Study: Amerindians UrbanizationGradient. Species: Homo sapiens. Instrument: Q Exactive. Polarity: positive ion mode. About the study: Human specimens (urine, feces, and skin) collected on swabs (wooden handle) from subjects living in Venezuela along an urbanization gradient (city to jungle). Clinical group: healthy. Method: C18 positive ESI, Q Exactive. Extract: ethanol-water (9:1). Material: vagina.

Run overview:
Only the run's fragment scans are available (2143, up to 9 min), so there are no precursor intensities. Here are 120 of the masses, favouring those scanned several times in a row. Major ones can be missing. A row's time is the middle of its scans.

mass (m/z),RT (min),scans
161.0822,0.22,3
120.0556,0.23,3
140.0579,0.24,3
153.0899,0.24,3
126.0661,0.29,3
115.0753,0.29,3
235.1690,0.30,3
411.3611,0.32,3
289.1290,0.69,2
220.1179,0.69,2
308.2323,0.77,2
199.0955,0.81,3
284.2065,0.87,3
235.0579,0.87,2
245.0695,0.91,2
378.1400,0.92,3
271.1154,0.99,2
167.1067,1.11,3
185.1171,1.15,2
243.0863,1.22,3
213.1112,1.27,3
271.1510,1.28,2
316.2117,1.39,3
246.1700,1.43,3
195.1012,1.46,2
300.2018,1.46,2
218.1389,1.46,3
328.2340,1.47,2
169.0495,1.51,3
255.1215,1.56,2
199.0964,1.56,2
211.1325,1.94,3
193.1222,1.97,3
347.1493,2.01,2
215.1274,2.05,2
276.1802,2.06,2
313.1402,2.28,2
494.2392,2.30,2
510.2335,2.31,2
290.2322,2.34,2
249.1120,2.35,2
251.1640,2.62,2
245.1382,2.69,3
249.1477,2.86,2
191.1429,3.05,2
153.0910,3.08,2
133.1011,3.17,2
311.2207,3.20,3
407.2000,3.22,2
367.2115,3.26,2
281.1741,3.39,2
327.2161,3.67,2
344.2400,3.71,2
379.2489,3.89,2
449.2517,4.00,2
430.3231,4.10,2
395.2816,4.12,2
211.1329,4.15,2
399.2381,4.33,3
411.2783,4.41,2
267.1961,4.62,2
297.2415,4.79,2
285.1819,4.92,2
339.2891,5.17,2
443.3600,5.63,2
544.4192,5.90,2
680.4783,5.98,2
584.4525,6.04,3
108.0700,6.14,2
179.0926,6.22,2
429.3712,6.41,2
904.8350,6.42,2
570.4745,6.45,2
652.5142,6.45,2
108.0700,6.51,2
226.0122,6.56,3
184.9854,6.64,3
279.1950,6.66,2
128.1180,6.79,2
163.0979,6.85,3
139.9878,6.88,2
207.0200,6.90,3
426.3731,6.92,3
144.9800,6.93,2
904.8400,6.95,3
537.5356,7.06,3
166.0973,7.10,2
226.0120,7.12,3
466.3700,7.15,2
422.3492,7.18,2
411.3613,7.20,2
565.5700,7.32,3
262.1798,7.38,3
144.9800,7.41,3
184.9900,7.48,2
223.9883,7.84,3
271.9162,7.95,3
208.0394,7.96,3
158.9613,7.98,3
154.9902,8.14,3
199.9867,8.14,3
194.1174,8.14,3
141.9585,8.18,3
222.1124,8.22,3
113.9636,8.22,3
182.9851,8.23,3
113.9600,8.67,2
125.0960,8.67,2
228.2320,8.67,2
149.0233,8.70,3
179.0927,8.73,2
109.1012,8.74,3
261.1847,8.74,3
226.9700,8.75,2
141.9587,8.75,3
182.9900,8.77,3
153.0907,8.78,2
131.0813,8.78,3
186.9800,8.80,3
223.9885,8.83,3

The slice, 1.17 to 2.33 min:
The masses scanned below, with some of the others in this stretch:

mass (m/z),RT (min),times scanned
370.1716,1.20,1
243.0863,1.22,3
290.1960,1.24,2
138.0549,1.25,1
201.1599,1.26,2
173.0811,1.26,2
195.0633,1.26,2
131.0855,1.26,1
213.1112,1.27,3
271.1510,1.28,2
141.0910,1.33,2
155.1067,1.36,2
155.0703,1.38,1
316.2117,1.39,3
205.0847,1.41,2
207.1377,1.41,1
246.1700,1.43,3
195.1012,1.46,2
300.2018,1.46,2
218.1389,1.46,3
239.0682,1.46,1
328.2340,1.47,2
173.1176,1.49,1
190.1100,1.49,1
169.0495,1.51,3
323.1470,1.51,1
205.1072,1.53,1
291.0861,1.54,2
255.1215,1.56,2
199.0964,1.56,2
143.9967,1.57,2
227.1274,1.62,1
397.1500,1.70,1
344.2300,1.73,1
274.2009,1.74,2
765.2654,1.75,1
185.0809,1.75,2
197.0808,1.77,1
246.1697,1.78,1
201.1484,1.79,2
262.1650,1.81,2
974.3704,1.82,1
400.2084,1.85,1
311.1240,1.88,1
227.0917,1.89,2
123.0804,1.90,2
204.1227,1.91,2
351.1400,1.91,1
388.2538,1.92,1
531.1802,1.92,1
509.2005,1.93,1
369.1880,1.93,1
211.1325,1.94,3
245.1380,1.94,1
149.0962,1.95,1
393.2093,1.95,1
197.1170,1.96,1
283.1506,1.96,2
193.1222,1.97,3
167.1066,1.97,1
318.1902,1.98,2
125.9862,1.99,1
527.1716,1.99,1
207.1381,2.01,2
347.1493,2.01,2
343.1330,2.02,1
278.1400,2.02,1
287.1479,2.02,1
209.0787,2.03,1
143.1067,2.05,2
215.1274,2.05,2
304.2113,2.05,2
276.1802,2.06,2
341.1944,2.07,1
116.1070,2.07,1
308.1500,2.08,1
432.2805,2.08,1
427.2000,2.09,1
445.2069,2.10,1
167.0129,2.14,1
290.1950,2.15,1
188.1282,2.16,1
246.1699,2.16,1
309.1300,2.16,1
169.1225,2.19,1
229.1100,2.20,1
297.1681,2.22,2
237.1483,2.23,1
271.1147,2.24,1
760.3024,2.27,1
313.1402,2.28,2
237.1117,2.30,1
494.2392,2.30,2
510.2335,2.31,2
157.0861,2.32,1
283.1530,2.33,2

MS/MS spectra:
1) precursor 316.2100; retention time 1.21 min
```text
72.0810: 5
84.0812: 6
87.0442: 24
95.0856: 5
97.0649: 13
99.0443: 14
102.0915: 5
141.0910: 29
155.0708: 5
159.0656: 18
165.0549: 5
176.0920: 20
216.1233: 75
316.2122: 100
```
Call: Best ion formula, uncertain: C16H30NO5+. (p = 0.73).
Peak assignments: 316.2122 = precursor | 216.1233 = C10H18NO4+ | 176.0920 = C7H14NO4+ | 165.0549 = C9H9O3+ | 159.0656 = C7H11O4+ | 155.0708 = C8H11O3+ | 141.0910 = C8H13O2+ | 102.0915 = C5H12NO+ | 99.0443 = C5H7O2+ | 97.0649 = C6H9O+ | 95.0856 = C7H11+ | 87.0442 = C4H7O2+ | 84.0812 = C5H10N+ | 72.0810 = C4H10N+
Possible structures for C16H29NO5 [M+H]+ (probability): COC(=O)CCC(=O)OCCN1C(C)(C)CC(O)CC1(C)C (20%) | C=C(CC(=O)OC)OOCCN1C(C)(C)CC(O)CC1(C)C (11%) | none of these (69%)

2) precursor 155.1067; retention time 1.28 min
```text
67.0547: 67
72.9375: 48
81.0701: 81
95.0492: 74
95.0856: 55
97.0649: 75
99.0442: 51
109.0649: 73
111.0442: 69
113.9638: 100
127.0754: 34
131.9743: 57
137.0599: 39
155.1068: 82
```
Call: Likely formula C9H14O2 ([M+H]+, ion C9H15O2+). (p = 0.90).
Peak assignments: 155.1068 = precursor | 127.0754 = C7H11O2+ (C2H4 lost) | 111.0442 = C6H7O2+ (C3H8 lost) | 109.0649 = C7H9O+ (C2H6O lost) | 99.0442 = C5H7O2+ (C4H8 lost) | 97.0649 = C6H9O+ (C3H6O lost) | 95.0856 = C7H11+ (C2H4O2 lost) | 95.0492 = C6H7O+ (C3H8O lost) | 81.0701 = C6H9+ (C3H6O2 lost) | 67.0547 = C5H7+ (C4H8O2 lost)

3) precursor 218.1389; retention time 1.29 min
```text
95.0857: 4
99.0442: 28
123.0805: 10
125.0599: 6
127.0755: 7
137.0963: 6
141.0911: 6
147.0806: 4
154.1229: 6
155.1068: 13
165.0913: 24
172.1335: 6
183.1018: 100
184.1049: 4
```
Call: Ion formula C10H20NO4+; adduct and structure open. (p = 1.00).
Peak assignments: 183.1018 = C10H15O3+ (H2O + NH3 lost) | 172.1335 = C9H18NO2+ (CH2O2 lost) | 165.0913 = C10H13O2+ (2 H2O + NH3 lost) | 155.1068 = C9H15O2+ (CH5NO2 lost) | 154.1229 = C9H16NO+ (CH2O2 + H2O lost) | 141.0911 = C8H13O2+ (C2H7NO2 lost) | 137.0963 = C9H13O+ | 127.0755 = C7H11O2+ (C3H9NO2 lost) | 125.0599 = C7H9O2+ | 99.0442 = C5H7O2+

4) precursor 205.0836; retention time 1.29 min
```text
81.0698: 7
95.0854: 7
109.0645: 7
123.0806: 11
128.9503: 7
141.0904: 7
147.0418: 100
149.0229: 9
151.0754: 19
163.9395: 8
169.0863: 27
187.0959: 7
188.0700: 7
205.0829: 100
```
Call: Best ion formula, uncertain: C10H14NaO3+. (p = 0.78).
Peak assignments: 205.0829 = precursor | 169.0863 = C9H13O3+ (CHNa lost) | 151.0754 = C9H11O2+ (CH3NaO lost) | 147.0418 = C7H8NaO2+ (C3H6O lost) | 141.0904 = C8H13O2+ (C2HNaO lost) | 109.0645 = C7H9O+ (C3H5NaO2 lost) | 95.0854 = C7H11+ | 81.0698 = C6H9+

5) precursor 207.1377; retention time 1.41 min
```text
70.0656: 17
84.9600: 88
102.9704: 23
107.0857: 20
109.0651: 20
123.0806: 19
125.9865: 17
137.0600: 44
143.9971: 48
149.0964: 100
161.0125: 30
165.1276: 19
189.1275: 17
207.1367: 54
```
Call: Mass differences fit H2O to 189.1275, C2H2O to 165.1276. Fragments with one fitting formula: 149.0964 C10H13O+, 109.0651 C7H9O+, 107.0857 C8H11+, 70.0656 C4H8N+. Often a marker: 70.0656 (proline immonium); isomers are possible.

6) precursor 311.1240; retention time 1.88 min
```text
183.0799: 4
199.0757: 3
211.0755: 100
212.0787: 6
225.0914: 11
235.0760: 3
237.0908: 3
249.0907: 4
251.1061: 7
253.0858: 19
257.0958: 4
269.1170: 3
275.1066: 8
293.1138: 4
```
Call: Candidate ion formulas, none certain: C17H20NaO4+, score 0.08.

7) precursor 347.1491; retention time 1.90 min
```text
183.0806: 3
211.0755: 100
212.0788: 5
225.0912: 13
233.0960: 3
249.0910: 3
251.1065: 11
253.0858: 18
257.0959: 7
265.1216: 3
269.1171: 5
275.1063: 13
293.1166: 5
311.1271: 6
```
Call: [M+H]+ of C19H22O6; a weak lead is Oc1ccc2cc1-c1cc(ccc1O)CC(O)C(O)CC(O)C(O)C2 or something close to it. (p = 0.51).
Peak assignments: 311.1271 = C19H19O4+ (2 H2O lost) | 293.1166 = C19H17O3+ (3 H2O lost) | 275.1063 = C19H15O2+ | 269.1171 = C17H17O3+ (C2H6O3 lost) | 257.0959 = C19H13O+ | 253.0858 = C16H13O3+ | 251.1065 = C17H15O2+ | 225.0912 = C15H13O2+ | 211.0755 = C14H11O2+
Possible structures for C19H22O6 [M+H]+ (probability): Oc1ccc2cc1-c1cc(ccc1O)CC(O)C(O)CC(O)C(O)C2 (35%) | Oc1ccc2cc1-c1cc(ccc1O)CC(O)C(O)C(O)CC(O)C2 (11%) | none of these (54%)

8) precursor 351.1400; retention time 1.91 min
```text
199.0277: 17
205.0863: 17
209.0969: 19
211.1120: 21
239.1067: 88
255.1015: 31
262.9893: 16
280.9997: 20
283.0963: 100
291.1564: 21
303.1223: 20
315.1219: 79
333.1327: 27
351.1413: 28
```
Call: Probably not a sample metabolite as such: calcium adduct ion, CaC18H28O2Cl+. (p = 0.51)

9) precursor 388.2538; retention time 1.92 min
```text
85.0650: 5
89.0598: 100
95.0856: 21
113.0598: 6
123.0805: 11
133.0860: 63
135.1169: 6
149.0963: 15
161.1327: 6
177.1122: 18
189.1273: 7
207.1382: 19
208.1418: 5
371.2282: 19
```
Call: [M+NH4]+ of C16H34O9, probably Octaethylene glycol, OCCOCCOCCOCCOCCOCCOCCOCCO. (p = 0.86). Likely class: Organooxygen compounds.
Peak assignments: 371.2282 = C16H35O9+ (NH3 lost) | 207.1382 = C13H19O2+ | 189.1273 = C13H17O+ | 177.1122 = C8H17O4+ (*CCOCCOCCOCCO) | 161.1327 = C12H17+ | 149.0963 = C10H13O+ | 135.1169 = C10H15+ | 113.0598 = C6H9O2+ | 95.0856 = C7H11+ | 89.0598 = C4H9O2+ (*CCOCCO) | 85.0650 = C5H9O+
Possible structures for C16H34O9 [M+NH4]+ (probability): Octaethylene glycol, OCCOCCOCCOCCOCCOCCOCCOCCO (86%) | none of these (14%)

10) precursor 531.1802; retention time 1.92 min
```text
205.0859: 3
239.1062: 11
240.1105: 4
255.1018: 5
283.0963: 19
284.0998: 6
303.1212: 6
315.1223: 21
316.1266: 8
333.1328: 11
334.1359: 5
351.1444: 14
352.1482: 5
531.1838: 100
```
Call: Likely formula C25H32O11 ([M+Na]+, ion C25H32NaO11+). This ion alone may not settle the call. (p = 0.80).
Peak assignments: 531.1838 = precursor | 351.1444 = C18H23O7+ | 283.0963 = C17H15O4+ | 255.1018 = C16H15O3+ | 239.1062 = C16H15O2+ | 205.0859 = C12H13O3+

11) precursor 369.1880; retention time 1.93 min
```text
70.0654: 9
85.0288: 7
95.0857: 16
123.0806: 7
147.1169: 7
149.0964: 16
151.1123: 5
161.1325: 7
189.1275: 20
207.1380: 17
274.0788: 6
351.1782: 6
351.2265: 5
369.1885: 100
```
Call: Candidate ion formulas, none certain: C14H29N2O9+, score 0.21. Mass differences fit H2O to 351.1782. Fragments with one fitting formula: 161.1325 C12H17+, 151.1123 C10H15O+, 149.0964 C10H13O+, 147.1169 C11H15+, 95.0857 C7H11+, 85.0288 C4H5O2+, 70.0654 C4H8N+. Often a marker: 70.0654 (proline immonium); isomers are possible.

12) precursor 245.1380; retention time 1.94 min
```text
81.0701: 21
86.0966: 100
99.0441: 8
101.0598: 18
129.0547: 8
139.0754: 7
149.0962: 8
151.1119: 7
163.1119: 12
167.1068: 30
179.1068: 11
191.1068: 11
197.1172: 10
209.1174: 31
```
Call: Mass differences fit 2 H2O to 209.1174, 3 H2O to 191.1068. Fragments with one fitting formula: 86.0966 C5H12N+, 81.0701 C6H9+. Often a marker: 86.0966 (leucine or isoleucine immonium); isomers are possible.

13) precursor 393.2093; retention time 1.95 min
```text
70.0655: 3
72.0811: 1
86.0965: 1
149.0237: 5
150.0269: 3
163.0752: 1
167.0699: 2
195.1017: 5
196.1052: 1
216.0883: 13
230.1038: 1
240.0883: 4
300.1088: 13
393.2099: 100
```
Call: Elutes with scan 9, and together they fit one molecule, C16H34O9, as [M+NH4]+ there and [M+Na]+ here. Without that clue: Fragments with one fitting formula: 86.0965 C5H12N+, 72.0811 C4H10N+, 70.0655 C4H8N+. Often a marker: 70.0655 (proline immonium); isomers are possible.

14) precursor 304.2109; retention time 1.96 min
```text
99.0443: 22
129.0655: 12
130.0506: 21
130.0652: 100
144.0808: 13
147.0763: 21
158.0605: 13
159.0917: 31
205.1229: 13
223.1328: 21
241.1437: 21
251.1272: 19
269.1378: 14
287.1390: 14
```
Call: A weak lead: CAR 8:0;O, C15H29NO5, [M+H]+. A better scan would help confirm this. (p = 0.51).
Peak assignments: 241.1437 = C13H21O4+ | 223.1328 = C13H19O3+ | 205.1229 = C13H17O2+ | 144.0808 = C10H10N+ | 130.0652 = C9H8N+ | 130.0506 = C5H8NO3+ | 99.0443 = C5H7O2+

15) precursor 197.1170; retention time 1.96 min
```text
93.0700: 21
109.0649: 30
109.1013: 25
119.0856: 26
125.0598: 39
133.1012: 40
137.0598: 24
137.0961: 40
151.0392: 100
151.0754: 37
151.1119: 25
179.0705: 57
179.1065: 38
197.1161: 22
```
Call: Mass differences fit H2O to 179.1065, CH2O2 to 151.1119, C2H6O to 151.0754, C2H4O2 to 137.0961. Fragments with one fitting formula: 119.0856 C9H11+, 109.1013 C8H13+, 93.0700 C7H9+.

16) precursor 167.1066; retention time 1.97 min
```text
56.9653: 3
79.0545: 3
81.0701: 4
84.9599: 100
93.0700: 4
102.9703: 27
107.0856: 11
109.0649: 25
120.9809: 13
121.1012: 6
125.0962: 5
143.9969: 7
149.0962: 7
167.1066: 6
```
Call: Likely formula C10H14O2 ([M+H]+, ion C10H15O2+). Some main peaks are unassigned, so the spectrum may be mixed.

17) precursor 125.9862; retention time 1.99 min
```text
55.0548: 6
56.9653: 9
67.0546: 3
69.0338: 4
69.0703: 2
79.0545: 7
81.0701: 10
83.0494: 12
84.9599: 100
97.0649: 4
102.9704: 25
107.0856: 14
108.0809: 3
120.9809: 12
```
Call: No annotation.

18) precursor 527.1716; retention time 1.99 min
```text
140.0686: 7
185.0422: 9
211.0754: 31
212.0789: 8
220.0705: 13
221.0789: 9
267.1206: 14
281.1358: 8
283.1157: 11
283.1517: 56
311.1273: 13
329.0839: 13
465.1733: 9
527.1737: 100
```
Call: Best ion formula, uncertain: C22H32NaO13+. A better scan would help confirm this. (p = 0.74).
Peak assignments: 527.1737 = precursor | 465.1733 = C21H30NaO10+ (CH2O3 lost) | 329.0839 = C12H18NaO9+ | 283.1517 = C13H24NaO5+ | 283.1157 = C12H20NaO6+ | 281.1358 = C13H22NaO5+ | 267.1206 = C12H20NaO5+ | 221.0789 = C10H14NaO4+ | 220.0705 = C10H13NaO4+• | 211.0754 = C14H11O2+ | 185.0422 = C6H10NaO5+

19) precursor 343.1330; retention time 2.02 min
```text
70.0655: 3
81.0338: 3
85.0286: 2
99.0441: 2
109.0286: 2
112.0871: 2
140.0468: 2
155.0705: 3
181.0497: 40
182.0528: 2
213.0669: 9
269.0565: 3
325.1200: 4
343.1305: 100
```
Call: Fragments with one fitting formula: 155.0705 C8H11O3+, 81.0338 C5H5O+, 70.0655 C4H8N+.

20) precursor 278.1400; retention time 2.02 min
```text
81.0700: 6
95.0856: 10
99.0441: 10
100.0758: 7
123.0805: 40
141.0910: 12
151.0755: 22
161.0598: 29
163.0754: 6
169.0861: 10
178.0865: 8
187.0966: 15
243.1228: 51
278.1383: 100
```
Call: Best ion formula, uncertain: C15H20NO4+. A better scan would help confirm this. (p = 0.67).
Peak assignments: 278.1383 = precursor | 187.0966 = C9H15O4+ (C6H5N lost) | 178.0865 = C10H12NO2+ | 169.0861 = C9H13O3+ | 163.0754 = C10H11O2+ | 161.0598 = C10H9O2+ | 151.0755 = C9H11O2+ | 141.0910 = C8H13O2+ | 100.0758 = C5H10NO+ | 99.0441 = C5H7O2+ | 95.0856 = C7H11+ | 81.0700 = C6H9+

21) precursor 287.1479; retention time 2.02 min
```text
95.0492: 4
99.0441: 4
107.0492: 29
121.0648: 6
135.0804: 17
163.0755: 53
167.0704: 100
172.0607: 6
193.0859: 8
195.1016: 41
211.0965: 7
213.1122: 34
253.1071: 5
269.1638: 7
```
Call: Likely formula C14H22O6 ([M+H]+, ion C14H23O6+). (p = 0.85).
Peak assignments: 253.1071 = C13H17O5+ | 213.1122 = C11H17O4+ (C3H6O2 lost) | 211.0965 = C11H15O4+ (C3H8O2 lost) | 195.1016 = C11H15O3+ (C3H8O3 lost) | 193.0859 = C11H13O3+ | 167.0704 = C9H11O3+ | 121.0648 = C8H9O+ | 107.0492 = C7H7O+ | 99.0441 = C5H7O2+ | 95.0492 = C6H7O+
Possible structures for C14H22O6 [M+H]+ (probability): COc1cc(CCCO)cc(OC)c1OC(CO)CO (13%) | none of these (87%)

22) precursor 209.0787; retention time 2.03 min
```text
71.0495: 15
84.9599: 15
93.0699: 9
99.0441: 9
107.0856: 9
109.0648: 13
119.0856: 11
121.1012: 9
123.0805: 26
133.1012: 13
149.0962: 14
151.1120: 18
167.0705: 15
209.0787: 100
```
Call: Best ion formula, uncertain: C9H14NaO4+. (p = 0.56).
Peak assignments: 209.0787 = precursor | 167.0705 = C9H11O3+ | 109.0648 = C7H9O+ | 107.0856 = C8H11+ | 99.0441 = C5H7O2+ | 93.0699 = C7H9+ | 71.0495 = C4H7O+

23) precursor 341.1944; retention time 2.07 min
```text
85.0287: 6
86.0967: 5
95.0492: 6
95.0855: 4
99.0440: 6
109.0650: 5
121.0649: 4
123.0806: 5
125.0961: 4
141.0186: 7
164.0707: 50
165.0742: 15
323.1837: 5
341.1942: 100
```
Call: Best ion formula, uncertain: C18H29O6+. A better scan would help confirm this.

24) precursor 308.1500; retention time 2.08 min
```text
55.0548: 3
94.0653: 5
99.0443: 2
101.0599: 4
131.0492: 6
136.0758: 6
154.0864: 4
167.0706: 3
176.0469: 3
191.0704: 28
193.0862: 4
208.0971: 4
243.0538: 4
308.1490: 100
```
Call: Best ion formula, uncertain: C16H22NO5+. (p = 0.77).
Peak assignments: 308.1490 = precursor | 208.0971 = C11H14NO3+ | 193.0862 = C11H13O3+ | 191.0704 = C11H11O3+ | 176.0469 = C10H8O3+• | 167.0706 = C9H11O3+ | 154.0864 = C8H12NO2+ | 136.0758 = C8H10NO+ | 131.0492 = C9H7O+ | 101.0599 = C5H9O2+ | 99.0443 = C5H7O2+ | 94.0653 = C6H8N+ | 55.0548 = C4H7+

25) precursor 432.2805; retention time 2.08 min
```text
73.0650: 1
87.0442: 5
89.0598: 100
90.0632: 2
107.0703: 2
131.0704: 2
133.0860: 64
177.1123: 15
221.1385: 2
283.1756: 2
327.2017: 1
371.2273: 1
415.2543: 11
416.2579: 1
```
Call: [M+NH4]+ of C18H38O10, probably Nonaethylene glycol, OCCOCCOCCOCCOCCOCCOCCOCCOCCO. (p = 0.88).
Peak assignments: 415.2543 = C18H39O10+ (NH3 lost) | 177.1123 = C8H17O4+ (*CCOCCOCCOCCO) | 89.0598 = C4H9O2+ (*CCOCCO) | 87.0442 = C4H7O2+
Possible structures for C18H38O10 [M+NH4]+ (probability): Nonaethylene glycol, OCCOCCOCCOCCOCCOCCOCCOCCOCCO (88%) | none of these (12%)

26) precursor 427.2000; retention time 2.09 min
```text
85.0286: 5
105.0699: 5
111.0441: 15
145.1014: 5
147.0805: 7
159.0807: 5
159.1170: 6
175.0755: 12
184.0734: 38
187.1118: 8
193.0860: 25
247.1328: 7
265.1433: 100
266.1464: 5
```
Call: Probably not a sample metabolite as such: calcium adduct ion, CaC18H33N3O6+. (p = 0.51)

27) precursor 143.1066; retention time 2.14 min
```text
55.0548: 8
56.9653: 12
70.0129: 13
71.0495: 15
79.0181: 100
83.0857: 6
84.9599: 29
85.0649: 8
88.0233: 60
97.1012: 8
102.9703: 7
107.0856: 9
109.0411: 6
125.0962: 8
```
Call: Likely formula C8H14O2 ([M+H]+, ion C8H15O2+). Some main peaks are unassigned, so the spectrum may be mixed.

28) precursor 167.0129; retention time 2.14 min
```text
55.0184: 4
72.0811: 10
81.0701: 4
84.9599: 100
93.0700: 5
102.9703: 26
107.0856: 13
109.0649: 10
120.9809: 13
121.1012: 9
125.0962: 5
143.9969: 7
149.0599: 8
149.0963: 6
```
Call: Likely inorganic or metal-containing ion. (p = 0.80)

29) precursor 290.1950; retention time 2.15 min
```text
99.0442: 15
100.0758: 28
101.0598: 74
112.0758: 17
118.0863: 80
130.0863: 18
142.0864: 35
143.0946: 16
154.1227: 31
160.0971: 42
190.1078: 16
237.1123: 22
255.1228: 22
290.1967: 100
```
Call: Best ion formula, uncertain: C14H28NO5+. A better scan would help confirm this. (p = 0.72).
Peak assignments: 290.1967 = precursor | 190.1078 = C8H16NO4+ | 160.0971 = C7H14NO3+ | 154.1227 = C9H16NO+ | 142.0864 = C7H12NO2+ | 130.0863 = C6H12NO2+ | 118.0863 = C5H12NO2+ | 112.0758 = C6H10NO+ | 101.0598 = C5H9O2+ | 100.0758 = C5H10NO+ | 99.0442 = C5H7O2+

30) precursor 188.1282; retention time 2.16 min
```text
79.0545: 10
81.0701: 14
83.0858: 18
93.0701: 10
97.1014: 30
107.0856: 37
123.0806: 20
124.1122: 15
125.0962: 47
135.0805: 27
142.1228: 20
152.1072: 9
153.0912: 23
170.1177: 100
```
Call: Tentatively 9-amino-9-oxononanoic acid, NC(=O)CCCCCCCC(=O)O (C9H17NO3, [M+H]+). (p = 0.51).
Peak assignments: 170.1177 = C9H16NO2+ (H2O lost) | 153.0912 = C9H13O2+ (H2O + NH3 lost) | 152.1072 = C9H14NO+ (2 H2O lost) | 142.1228 = C8H16NO+ (CH2O2 lost) | 124.1122 = C8H14N+ (CH2O2 + H2O lost) | 107.0856 = C8H11+ | 97.1014 = C7H13+ (C2H5NO3 lost) | 93.0701 = C7H9+ | 83.0858 = C6H11+ | 81.0701 = C6H9+ | 79.0545 = C6H7+
Possible structures for C9H17NO3 [M+H]+ (probability): 9-amino-9-oxononanoic acid, NC(=O)CCCCCCCC(=O)O (51%) | 8-amino-7-oxononanoic acid, CC(N)C(=O)CCCCCC(=O)O (7%) | 8-amino-2-methyl-8-oxooctanoic acid, CC(CCCCCC(N)=O)C(=O)O (5%) | none of these (37%)

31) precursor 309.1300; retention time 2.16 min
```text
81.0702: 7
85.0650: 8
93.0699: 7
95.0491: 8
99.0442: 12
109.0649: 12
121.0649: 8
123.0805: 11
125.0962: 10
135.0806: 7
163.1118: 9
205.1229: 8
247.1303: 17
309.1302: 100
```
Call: Candidate ion formulas, none certain: C11H21N2O8+, score 0.51; C12H25N2O3S2+, score 0.13. The first would be C11H20N2O8 as [M+H]+. Under C11H21N2O8+: assigned product ions: 247.1303 C10H19N2O5+, 121.0649 C8H9O+, 109.0649 C7H9O+, 99.0442 C5H7O2+, 95.0491 C6H7O+, 93.0699 C7H9+, 85.0650 C5H9O+, 81.0702 C6H9+.

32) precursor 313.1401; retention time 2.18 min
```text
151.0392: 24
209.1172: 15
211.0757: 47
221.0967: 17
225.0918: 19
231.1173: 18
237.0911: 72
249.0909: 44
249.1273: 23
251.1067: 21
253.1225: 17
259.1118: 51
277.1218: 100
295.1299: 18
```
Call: Probably not a sample metabolite as such: calcium adduct ion, CaC11H26N2O4Na+. (p = 0.56)

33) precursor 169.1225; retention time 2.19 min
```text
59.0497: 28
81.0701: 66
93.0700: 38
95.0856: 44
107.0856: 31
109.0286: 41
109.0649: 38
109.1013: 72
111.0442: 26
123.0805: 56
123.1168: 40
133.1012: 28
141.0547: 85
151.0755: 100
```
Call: Likely formula C10H16O2 ([M+H]+, ion C10H17O2+). (p = 0.98).
Peak assignments: 123.1168 = C9H15+ (CH2O2 lost) | 111.0442 = C6H7O2+ (C4H10 lost) | 109.1013 = C8H13+ (C2H4O2 lost) | 109.0649 = C7H9O+ (C3H8O lost) | 107.0856 = C8H11+ (C2H6O2 lost) | 95.0856 = C7H11+ (C3H6O2 lost) | 93.0700 = C7H9+ (C3H8O2 lost) | 81.0701 = C6H9+ (C4H8O2 lost) | 59.0497 = C3H7O+

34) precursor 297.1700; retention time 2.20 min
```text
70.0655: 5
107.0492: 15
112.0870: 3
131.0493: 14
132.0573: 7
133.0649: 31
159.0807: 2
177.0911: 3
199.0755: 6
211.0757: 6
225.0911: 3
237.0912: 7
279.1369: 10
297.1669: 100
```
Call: Candidate ion formulas, none certain: C17H21N4O+, score 0.23. Fragments with one fitting formula: 70.0655 C4H8N+.

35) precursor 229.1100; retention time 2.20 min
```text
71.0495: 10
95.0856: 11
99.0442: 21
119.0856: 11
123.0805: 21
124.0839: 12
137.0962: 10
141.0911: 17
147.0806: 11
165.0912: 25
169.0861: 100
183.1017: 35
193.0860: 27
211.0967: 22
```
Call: Fragments with one fitting formula: 119.0856 C9H11+, 95.0856 C7H11+, 71.0495 C4H7O+.

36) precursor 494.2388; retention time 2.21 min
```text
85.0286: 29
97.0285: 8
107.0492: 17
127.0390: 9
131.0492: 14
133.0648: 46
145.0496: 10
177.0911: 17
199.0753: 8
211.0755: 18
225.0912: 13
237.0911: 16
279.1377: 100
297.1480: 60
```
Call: Likely formula C25H32O9 ([M+NH4]+, ion C25H36NO9+). (p = 0.98). Likely class: Lignan glycosides.
Peak assignments: 297.1480 = C19H21O3+ | 237.0911 = C16H13O2+ | 225.0912 = C15H13O2+ | 211.0755 = C14H11O2+ | 199.0753 = C13H11O2+ | 177.0911 = C11H13O2+ | 145.0496 = C6H9O4+ | 133.0648 = C9H9O+ | 131.0492 = C9H7O+ | 127.0390 = C6H7O3+ | 107.0492 = C7H7O+ | 97.0285 = C5H5O2+ | 85.0286 = C4H5O2+
Possible structures for C25H32O9 [M+NH4]+ (probability): OCC1OC(Oc2ccc3cc2Oc2ccc(cc2)CCC(O)CC(O)CC3)C(O)C(O)C1O (in silico) (10%) | none of these (90%)

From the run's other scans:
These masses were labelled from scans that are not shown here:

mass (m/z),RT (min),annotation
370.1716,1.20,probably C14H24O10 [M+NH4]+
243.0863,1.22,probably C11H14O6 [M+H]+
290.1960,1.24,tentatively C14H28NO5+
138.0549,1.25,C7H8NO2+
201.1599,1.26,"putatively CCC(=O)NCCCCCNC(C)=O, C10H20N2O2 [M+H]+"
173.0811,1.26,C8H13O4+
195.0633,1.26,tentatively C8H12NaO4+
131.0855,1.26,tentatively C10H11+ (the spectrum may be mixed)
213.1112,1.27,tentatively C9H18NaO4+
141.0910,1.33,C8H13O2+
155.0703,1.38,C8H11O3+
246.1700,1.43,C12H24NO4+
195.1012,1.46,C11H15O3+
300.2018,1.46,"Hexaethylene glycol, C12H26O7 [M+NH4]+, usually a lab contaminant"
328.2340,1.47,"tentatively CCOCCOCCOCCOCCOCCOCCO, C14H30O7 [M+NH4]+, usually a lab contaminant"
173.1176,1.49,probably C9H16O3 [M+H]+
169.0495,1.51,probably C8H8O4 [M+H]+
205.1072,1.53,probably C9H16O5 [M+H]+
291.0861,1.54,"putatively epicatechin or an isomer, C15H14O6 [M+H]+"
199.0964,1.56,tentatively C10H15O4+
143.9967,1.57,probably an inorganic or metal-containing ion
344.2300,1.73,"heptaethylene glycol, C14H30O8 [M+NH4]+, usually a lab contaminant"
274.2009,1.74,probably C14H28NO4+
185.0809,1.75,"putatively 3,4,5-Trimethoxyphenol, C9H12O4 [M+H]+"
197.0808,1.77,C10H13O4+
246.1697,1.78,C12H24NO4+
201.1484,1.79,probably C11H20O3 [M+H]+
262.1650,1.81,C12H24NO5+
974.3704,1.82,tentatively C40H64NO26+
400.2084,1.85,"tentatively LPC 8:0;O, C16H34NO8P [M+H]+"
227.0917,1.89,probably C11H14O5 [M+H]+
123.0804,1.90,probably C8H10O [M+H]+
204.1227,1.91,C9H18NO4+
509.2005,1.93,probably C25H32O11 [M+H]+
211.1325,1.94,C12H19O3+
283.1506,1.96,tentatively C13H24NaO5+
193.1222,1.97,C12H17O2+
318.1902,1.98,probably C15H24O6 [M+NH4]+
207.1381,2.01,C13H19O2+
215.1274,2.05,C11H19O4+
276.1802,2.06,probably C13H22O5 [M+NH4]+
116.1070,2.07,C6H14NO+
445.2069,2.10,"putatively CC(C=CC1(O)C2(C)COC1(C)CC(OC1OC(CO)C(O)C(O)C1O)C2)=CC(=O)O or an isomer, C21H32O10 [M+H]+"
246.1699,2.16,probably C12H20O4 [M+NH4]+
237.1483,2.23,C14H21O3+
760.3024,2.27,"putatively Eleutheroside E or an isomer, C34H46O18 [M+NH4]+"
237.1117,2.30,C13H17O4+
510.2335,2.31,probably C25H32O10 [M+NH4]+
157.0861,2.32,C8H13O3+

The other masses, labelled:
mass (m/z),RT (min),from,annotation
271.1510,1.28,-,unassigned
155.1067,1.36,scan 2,probably C9H14O2 [M+H]+
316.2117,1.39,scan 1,tentatively C16H30NO5+
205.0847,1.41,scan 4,tentatively C10H14NaO3+
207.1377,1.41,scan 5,unassigned
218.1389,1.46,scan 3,C10H20NO4+
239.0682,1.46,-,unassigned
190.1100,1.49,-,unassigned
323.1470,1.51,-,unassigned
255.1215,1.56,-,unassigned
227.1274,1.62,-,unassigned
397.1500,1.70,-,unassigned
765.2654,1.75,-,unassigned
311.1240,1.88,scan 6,unassigned
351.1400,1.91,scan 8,probably a calcium adduct ion
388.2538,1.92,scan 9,"likely Octaethylene glycol, C16H34O9 [M+NH4]+, usually a lab contaminant"
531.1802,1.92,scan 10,probably C25H32O11 [M+Na]+
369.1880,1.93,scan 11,unassigned
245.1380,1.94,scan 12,unassigned
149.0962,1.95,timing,probably [M+H-H2O]+ of the molecule that gives 167.1066 (C10H14O2)
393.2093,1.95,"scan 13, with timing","probably [M+Na]+ of the molecule that gives 388.2538 (likely Octaethylene glycol), usually a lab contaminant"
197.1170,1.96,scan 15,unassigned
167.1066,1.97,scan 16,probably C10H14O2 [M+H]+ (the spectrum may be mixed)
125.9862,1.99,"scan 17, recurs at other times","unassigned (perhaps background, or a peak's tail)"
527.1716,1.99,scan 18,tentatively C22H32NaO13+
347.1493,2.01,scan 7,"tentatively Oc1ccc2cc1-c1cc(ccc1O)CC(O)C(O)CC(O)C(O)C2 or an isomer, C19H22O6 [M+H]+"
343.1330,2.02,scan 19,unassigned
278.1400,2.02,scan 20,tentatively C15H20NO4+
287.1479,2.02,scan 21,probably C14H22O6 [M+H]+
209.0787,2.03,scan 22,tentatively C9H14NaO4+
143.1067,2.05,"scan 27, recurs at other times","probably C8H14O2 [M+H]+ (the spectrum may be mixed) (perhaps background, or a peak's tail)"
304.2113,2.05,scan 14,"tentatively CAR 8:0;O, C15H29NO5 [M+H]+"
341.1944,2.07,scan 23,tentatively C18H29O6+
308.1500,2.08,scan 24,tentatively C16H22NO5+
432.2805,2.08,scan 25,"likely Nonaethylene glycol, C18H38O10 [M+NH4]+, usually a lab contaminant"
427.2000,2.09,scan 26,probably a calcium adduct ion
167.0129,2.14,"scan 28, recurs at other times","probably an inorganic or metal-containing ion (perhaps background, or a peak's tail)"
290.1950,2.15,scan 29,tentatively C14H28NO5+
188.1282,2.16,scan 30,"tentatively 9-amino-9-oxononanoic acid, C9H17NO3 [M+H]+"
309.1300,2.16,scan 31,unassigned
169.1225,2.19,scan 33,probably C10H16O2 [M+H]+
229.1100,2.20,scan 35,unassigned
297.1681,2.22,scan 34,unassigned
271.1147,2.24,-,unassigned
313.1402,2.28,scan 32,probably a calcium adduct ion
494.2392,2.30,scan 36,probably C25H32O9 [M+NH4]+
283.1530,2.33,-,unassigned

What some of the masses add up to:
- At 1.92 min, 2 masses probably come from one molecule, likely Octaethylene glycol (C16H34O9), usually a lab contaminant: 388.2538 [M+NH4]+ and 393.2093 [M+Na]+.
- At 1.97 min, 2 masses probably come from one molecule, C10H14O2: 167.1066 [M+H]+ and 149.0962 [M+H-H2O]+.